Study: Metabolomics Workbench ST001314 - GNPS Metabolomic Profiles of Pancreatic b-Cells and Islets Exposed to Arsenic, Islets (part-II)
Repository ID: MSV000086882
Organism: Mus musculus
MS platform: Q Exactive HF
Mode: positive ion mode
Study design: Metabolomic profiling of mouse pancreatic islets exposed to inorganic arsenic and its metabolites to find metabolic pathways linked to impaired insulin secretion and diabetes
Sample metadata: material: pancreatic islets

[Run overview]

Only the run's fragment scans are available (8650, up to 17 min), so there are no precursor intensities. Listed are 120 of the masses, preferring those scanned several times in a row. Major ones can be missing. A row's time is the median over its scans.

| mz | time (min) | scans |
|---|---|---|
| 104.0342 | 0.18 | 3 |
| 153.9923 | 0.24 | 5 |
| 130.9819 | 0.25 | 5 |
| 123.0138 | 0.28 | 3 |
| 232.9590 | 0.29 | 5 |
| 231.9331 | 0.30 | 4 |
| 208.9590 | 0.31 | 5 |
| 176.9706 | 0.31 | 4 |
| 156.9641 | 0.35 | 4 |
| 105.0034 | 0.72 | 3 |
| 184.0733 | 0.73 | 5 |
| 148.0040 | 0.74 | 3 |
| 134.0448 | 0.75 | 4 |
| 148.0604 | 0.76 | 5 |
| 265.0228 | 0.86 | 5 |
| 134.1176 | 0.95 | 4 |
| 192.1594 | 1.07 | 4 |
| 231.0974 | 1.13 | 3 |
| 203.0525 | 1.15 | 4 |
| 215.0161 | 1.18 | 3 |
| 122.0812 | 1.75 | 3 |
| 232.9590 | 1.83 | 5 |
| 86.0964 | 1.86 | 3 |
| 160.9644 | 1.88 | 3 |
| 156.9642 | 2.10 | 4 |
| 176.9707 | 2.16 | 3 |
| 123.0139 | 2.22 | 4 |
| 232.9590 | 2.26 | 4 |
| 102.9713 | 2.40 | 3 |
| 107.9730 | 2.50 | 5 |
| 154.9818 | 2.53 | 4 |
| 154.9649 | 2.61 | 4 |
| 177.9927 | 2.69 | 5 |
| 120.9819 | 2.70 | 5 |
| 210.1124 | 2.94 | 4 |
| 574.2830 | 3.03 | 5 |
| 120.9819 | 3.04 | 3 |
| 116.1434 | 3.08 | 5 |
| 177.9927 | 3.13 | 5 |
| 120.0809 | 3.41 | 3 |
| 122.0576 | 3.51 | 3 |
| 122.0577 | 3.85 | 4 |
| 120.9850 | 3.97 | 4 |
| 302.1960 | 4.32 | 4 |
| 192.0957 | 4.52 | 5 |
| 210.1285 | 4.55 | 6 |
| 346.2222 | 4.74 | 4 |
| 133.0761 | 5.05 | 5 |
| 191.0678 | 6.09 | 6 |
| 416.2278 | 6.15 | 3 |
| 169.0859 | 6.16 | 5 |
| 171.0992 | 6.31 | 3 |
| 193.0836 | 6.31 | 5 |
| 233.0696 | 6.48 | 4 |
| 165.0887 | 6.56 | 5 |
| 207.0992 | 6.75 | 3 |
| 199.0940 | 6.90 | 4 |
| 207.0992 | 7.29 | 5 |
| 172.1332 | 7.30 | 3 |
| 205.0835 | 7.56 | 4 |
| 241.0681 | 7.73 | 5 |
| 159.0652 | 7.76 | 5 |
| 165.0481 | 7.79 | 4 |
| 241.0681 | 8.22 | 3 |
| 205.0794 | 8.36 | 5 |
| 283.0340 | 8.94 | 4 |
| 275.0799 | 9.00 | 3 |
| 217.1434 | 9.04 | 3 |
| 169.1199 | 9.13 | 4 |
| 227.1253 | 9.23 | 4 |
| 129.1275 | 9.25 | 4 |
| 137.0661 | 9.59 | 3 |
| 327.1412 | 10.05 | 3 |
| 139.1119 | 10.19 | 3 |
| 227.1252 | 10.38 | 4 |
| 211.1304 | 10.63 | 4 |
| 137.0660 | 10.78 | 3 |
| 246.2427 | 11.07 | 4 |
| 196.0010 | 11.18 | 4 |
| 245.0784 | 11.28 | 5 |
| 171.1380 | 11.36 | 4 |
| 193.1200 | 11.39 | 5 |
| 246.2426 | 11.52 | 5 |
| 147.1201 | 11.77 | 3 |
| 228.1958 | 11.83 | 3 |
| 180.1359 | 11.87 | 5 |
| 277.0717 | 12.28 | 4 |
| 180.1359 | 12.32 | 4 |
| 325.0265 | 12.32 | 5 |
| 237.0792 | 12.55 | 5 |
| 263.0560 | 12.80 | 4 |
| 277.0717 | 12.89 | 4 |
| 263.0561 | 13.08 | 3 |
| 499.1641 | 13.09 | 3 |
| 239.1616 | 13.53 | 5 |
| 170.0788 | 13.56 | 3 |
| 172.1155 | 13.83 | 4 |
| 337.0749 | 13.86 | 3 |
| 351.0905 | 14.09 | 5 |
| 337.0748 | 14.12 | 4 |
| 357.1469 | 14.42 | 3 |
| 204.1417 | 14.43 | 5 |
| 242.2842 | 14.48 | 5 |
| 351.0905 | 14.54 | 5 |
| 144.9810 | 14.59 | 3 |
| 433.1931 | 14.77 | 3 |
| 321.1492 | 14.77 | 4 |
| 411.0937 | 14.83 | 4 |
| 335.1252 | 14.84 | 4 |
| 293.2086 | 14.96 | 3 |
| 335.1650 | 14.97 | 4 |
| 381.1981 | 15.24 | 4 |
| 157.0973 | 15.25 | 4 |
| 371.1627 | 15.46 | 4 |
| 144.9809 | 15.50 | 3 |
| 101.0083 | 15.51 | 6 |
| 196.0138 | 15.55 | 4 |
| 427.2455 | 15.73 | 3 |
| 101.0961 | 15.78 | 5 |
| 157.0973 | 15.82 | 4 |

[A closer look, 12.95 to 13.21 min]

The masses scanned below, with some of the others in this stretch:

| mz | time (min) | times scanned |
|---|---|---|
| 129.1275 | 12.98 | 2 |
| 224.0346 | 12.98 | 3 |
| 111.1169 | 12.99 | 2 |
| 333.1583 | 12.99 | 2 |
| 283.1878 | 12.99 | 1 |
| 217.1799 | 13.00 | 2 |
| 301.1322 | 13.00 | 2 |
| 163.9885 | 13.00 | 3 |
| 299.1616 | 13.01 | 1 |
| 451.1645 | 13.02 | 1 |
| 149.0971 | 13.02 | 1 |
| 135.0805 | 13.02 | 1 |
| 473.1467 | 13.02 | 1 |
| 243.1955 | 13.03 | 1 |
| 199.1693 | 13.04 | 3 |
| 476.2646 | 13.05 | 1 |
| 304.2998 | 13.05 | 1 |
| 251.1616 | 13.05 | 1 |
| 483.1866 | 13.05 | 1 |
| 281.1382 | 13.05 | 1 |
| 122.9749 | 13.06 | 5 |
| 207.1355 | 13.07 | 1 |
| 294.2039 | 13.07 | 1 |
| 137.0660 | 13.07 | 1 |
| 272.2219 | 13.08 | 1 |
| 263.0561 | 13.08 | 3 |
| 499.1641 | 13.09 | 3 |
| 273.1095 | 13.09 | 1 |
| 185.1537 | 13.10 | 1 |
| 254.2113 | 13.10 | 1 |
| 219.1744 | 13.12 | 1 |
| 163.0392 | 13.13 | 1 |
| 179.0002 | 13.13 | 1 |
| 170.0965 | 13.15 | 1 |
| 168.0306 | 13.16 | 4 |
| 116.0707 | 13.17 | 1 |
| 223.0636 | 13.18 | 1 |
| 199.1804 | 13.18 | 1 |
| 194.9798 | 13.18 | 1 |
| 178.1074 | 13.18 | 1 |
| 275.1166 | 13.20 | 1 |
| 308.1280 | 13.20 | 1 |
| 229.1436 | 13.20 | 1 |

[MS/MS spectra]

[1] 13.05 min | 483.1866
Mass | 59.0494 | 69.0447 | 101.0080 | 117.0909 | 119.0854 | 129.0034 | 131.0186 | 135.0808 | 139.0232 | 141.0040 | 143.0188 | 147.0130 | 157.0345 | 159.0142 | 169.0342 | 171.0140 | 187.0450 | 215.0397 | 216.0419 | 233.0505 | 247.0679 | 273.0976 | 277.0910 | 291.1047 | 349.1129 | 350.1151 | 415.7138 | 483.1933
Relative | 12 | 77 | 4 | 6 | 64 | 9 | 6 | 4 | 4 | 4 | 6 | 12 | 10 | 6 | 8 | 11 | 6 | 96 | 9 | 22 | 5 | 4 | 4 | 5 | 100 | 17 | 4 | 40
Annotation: No confident match or formula.

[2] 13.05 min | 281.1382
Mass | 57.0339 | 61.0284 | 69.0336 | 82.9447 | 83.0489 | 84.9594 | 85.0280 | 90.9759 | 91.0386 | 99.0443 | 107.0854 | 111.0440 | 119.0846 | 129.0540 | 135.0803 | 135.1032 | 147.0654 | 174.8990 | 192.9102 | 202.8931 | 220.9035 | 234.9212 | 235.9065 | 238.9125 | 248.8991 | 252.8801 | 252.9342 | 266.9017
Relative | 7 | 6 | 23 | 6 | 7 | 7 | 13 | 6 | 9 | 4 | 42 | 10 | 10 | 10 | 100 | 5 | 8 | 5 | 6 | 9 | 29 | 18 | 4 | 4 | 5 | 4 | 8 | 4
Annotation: The ion is C15H21O5+. Estimated probability 1.00.

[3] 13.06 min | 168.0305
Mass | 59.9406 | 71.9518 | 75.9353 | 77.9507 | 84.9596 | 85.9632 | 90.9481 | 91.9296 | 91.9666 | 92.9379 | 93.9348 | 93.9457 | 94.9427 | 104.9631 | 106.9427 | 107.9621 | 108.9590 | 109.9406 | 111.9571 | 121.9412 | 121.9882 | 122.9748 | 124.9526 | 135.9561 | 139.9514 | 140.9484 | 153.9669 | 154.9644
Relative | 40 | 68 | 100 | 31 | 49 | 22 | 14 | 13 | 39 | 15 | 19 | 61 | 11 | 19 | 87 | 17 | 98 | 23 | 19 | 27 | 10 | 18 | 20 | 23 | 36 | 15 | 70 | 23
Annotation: Likely inorganic or metal-containing ion. Estimated probability 0.80.

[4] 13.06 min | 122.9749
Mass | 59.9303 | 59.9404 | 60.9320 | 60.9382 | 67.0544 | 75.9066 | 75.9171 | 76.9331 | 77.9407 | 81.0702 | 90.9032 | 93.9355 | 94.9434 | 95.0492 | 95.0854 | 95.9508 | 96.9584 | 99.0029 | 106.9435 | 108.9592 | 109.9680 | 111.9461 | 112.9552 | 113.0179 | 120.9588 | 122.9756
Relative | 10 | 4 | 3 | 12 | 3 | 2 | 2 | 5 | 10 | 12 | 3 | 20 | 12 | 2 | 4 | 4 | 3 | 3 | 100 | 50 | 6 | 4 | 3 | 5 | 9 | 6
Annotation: Likely inorganic or metal-containing ion. Estimated probability 0.80.

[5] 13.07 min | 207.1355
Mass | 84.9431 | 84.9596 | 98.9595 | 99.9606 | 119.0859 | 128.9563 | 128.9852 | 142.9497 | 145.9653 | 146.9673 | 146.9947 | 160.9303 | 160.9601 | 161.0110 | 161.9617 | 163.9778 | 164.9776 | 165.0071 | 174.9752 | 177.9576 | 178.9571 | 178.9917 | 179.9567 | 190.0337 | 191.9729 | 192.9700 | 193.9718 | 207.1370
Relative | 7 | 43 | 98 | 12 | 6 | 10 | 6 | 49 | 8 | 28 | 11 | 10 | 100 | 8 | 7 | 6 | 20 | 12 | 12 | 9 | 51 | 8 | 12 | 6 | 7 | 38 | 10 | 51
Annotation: Not annotated.

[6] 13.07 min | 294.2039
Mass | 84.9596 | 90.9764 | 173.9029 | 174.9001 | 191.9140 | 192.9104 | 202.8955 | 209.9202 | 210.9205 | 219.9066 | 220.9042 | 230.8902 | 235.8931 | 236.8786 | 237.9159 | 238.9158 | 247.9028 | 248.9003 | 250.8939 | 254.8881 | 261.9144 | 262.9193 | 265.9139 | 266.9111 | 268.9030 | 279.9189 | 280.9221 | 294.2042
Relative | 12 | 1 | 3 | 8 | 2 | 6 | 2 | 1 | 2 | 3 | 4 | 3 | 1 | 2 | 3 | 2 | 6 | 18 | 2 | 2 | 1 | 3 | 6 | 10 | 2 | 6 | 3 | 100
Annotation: The ion is C15H29NNaO3+. This ion alone may not settle the call.

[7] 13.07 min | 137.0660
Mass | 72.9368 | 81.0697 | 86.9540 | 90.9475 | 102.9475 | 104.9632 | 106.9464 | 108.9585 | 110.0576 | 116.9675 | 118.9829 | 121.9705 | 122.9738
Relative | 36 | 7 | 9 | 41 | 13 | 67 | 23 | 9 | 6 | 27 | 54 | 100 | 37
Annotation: Likely inorganic or metal-containing ion. Estimated probability 0.80.

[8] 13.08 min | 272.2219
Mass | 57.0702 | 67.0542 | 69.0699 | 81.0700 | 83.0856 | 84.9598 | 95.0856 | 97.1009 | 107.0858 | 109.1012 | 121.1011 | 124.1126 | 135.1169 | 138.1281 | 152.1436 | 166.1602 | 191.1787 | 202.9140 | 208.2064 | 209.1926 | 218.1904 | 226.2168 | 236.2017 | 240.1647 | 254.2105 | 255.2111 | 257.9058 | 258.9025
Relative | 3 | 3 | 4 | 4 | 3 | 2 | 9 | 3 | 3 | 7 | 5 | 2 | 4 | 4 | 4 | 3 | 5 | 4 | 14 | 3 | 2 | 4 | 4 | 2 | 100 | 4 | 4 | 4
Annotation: Likely formula C15H29NO3 ([M+H]+, ion C15H30NO3+). Estimated probability 0.97.
Structure candidates for C15H29NO3 [M+H]+, most likely first: 15-amino-15-oxopentadecanoic acid, NC(=O)CCCCCCCCCCCCCC(=O)O (in silico) (0.16); something else (0.84)

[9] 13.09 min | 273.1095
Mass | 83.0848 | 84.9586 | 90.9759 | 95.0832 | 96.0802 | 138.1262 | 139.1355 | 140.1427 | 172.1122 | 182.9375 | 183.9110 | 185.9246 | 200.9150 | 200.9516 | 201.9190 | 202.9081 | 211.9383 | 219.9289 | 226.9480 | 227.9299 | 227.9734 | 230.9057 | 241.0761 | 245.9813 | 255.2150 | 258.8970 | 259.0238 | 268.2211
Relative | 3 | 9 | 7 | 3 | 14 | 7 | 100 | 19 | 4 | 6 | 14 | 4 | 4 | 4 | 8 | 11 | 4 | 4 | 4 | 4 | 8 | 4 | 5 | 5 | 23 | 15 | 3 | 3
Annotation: Unassigned.

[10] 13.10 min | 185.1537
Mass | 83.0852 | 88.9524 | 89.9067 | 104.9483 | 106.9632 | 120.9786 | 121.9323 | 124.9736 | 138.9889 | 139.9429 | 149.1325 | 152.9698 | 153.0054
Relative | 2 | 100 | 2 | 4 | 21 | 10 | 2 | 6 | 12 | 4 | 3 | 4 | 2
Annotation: Tentative composition C11H21O2+. Some main peaks are unassigned, so the spectrum may be mixed.

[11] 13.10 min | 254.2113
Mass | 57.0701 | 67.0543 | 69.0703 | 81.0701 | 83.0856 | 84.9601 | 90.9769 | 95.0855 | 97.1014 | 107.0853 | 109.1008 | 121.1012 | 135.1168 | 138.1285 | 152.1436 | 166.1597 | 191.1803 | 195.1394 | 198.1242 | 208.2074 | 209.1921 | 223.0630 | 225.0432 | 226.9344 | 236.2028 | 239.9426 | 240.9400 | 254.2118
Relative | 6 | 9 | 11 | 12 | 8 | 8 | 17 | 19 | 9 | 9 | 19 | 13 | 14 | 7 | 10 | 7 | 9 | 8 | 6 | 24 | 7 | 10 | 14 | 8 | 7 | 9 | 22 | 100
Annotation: Comes out with scan 8, and together they fit one molecule, C15H29NO3, as [M+H]+ there and [M+H-H2O]+ here. So this ion is probably C15H28NO2+.

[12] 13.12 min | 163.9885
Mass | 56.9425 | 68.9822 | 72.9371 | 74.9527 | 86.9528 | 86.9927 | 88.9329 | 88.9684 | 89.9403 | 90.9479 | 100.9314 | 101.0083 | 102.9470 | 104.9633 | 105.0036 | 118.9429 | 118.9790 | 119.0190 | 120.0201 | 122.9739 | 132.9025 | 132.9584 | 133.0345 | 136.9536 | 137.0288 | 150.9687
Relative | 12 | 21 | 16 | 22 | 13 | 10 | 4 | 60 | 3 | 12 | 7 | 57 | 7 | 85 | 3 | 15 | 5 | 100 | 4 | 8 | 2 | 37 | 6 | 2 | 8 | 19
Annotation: Likely inorganic or metal-containing ion. Estimated probability 0.80.

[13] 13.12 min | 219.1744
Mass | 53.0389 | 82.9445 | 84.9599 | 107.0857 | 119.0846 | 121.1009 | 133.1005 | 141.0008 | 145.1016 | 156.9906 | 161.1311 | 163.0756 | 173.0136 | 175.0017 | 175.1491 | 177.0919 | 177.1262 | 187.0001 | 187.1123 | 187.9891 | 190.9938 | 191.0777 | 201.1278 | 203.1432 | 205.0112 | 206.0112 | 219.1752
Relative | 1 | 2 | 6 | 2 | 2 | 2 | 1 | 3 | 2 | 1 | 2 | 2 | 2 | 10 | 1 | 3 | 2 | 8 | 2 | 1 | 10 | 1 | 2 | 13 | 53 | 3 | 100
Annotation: Tentative composition C15H23O+.

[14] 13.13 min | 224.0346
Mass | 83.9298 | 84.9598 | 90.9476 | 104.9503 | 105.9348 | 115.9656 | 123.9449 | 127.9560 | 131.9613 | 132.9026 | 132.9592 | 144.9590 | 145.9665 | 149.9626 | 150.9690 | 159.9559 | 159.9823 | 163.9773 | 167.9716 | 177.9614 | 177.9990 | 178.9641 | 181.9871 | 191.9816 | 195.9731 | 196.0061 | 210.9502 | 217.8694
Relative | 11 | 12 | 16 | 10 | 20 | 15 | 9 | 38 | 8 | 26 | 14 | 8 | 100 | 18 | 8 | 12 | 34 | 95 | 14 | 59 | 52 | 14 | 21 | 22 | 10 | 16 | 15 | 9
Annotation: Likely inorganic or metal-containing ion. Estimated probability 0.80.

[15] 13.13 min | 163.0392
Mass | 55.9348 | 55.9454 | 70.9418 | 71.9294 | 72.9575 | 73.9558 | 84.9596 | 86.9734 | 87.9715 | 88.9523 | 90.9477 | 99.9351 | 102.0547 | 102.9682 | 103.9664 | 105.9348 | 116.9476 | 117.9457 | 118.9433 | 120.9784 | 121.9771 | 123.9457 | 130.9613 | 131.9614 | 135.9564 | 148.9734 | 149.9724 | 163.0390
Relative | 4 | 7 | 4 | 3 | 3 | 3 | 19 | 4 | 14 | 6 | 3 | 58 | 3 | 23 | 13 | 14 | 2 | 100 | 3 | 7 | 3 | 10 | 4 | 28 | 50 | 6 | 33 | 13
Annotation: Likely inorganic or metal-containing ion. Estimated probability 0.80.

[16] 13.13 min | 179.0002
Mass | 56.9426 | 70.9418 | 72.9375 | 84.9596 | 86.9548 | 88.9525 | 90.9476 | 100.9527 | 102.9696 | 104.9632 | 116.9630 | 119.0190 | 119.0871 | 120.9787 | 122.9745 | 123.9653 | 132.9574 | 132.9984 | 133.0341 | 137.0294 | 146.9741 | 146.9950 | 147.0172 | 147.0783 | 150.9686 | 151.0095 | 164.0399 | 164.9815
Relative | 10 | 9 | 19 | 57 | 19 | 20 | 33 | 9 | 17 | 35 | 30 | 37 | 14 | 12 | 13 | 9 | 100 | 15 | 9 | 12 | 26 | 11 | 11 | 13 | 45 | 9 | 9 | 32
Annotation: Likely inorganic or metal-containing ion. Estimated probability 0.80.

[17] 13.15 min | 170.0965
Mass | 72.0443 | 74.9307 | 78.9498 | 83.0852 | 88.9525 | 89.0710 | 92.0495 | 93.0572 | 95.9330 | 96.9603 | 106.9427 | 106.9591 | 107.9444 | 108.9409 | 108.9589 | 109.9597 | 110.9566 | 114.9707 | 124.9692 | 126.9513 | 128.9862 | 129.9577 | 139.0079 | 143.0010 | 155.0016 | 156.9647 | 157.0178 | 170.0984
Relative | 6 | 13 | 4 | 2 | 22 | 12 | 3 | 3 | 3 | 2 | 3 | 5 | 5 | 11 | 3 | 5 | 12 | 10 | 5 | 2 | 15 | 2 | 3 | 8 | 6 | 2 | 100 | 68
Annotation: Unknown.

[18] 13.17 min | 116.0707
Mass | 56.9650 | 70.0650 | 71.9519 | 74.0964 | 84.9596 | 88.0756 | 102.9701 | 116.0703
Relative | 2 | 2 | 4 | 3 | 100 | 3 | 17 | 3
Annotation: The ion is C5H10NO2+. Some main peaks are unassigned, so the spectrum may be mixed.

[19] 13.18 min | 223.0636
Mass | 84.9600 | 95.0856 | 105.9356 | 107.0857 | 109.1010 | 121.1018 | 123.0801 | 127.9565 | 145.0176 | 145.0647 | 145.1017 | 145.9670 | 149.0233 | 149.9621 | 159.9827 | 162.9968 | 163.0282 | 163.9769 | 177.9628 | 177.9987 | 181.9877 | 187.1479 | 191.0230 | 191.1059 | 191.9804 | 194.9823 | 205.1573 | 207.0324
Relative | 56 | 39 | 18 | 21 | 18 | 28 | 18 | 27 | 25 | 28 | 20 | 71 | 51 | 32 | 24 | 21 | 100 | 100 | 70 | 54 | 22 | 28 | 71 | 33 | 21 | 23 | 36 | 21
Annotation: Precursor loses C6H6 to 145.0176.

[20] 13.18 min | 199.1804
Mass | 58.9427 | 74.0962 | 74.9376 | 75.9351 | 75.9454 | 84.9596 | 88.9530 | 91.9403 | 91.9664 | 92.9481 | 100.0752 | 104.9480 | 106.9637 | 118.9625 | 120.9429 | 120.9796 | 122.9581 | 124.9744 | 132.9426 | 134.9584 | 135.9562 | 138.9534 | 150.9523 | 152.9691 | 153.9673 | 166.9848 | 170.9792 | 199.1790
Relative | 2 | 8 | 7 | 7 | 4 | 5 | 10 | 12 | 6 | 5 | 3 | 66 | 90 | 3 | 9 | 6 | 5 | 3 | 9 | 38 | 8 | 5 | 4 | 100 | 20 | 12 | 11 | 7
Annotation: Likely inorganic or metal-containing ion. Estimated probability 0.80.

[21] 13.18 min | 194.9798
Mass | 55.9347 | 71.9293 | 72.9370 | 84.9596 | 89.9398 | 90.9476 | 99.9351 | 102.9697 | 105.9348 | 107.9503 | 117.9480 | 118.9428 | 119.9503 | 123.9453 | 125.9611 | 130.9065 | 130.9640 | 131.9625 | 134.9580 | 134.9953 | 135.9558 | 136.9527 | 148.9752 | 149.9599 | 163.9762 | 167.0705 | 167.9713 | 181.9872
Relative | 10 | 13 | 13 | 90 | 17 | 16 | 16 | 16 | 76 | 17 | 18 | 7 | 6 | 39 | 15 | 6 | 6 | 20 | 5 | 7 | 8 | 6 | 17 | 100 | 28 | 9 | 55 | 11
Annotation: Likely inorganic or metal-containing ion. Estimated probability 0.65.

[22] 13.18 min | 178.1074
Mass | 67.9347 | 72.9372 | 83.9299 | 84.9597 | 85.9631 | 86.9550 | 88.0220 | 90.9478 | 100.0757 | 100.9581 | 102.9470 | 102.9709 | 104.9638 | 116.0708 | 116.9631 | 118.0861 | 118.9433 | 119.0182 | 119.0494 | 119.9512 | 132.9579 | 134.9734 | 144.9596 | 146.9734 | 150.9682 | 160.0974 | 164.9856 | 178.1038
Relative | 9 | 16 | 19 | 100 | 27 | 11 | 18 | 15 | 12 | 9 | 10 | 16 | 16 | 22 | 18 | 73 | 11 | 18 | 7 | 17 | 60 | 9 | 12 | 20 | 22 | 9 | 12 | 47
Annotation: Tentative composition C7H16NO4+. Some main peaks are unassigned, so the spectrum may be mixed.

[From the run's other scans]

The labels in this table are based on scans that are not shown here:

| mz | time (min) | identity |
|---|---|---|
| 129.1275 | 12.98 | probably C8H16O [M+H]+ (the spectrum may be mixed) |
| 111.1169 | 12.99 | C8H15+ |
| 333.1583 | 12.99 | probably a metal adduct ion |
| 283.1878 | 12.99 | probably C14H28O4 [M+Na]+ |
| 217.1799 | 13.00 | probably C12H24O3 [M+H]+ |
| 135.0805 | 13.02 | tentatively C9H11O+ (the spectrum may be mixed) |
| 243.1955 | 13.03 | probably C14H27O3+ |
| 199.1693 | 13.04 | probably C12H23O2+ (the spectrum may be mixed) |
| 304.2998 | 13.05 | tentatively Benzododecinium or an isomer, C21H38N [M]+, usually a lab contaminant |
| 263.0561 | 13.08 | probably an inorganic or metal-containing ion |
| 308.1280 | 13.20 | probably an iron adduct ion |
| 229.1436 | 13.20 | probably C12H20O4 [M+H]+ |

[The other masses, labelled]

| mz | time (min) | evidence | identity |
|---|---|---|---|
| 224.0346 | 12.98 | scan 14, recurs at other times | probably an inorganic or metal-containing ion (perhaps background, or a peak's tail) |
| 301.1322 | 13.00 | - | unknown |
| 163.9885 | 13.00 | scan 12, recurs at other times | probably an inorganic or metal-containing ion (perhaps background, or a peak's tail) |
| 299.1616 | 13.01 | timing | probably [M+K]+ of the molecule that gives 283.1878 (C14H28O4) |
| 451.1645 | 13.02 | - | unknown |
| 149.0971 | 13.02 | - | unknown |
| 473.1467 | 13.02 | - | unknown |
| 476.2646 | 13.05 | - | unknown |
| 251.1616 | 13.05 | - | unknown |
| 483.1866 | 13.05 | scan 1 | unknown |
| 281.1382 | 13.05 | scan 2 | C15H21O5+ |
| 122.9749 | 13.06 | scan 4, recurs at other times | probably an inorganic or metal-containing ion (perhaps background, or a peak's tail) |
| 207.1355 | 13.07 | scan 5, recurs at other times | unknown (perhaps background, or a peak's tail) |
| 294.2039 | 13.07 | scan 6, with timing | probably [M+Na]+ of the molecule that gives 272.2219 (C15H29NO3) |
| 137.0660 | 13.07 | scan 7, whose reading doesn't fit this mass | unknown |
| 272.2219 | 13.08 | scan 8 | probably C15H29NO3 [M+H]+ |
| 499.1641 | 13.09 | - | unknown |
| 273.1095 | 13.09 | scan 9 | unknown |
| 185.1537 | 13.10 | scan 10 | tentatively C11H21O2+ (the spectrum may be mixed) |
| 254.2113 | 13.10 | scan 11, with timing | probably [M+H-H2O]+ of the molecule that gives 272.2219 (C15H29NO3) |
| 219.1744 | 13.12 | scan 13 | tentatively C15H23O+ |
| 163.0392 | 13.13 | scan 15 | probably an inorganic or metal-containing ion |
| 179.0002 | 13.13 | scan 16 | probably an inorganic or metal-containing ion |
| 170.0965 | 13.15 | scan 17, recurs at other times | unknown (perhaps background, or a peak's tail) |
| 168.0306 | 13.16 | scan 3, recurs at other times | probably an inorganic or metal-containing ion (perhaps background, or a peak's tail) |
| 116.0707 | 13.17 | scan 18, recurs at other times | probably C5H10NO2+ (the spectrum may be mixed) (perhaps background, or a peak's tail) |
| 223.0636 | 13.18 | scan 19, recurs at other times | unknown (perhaps background, or a peak's tail) |
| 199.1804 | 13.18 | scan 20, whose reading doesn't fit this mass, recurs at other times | unknown (perhaps background, or a peak's tail) |
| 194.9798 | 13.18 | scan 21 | probably an inorganic or metal-containing ion |
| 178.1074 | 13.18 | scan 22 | tentatively C7H16NO4+ (the spectrum may be mixed) |
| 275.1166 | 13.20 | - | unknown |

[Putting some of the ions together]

- At 12.99 min, 2 masses probably come from one molecule, C14H28O4: 283.1878 [M+Na]+ and 299.1616 [M+K]+.
- At 13.08 min, 3 masses probably come from one molecule, C15H29NO3: 272.2219 [M+H]+, 294.2039 [M+Na]+ and 254.2113 [M+H-H2O]+.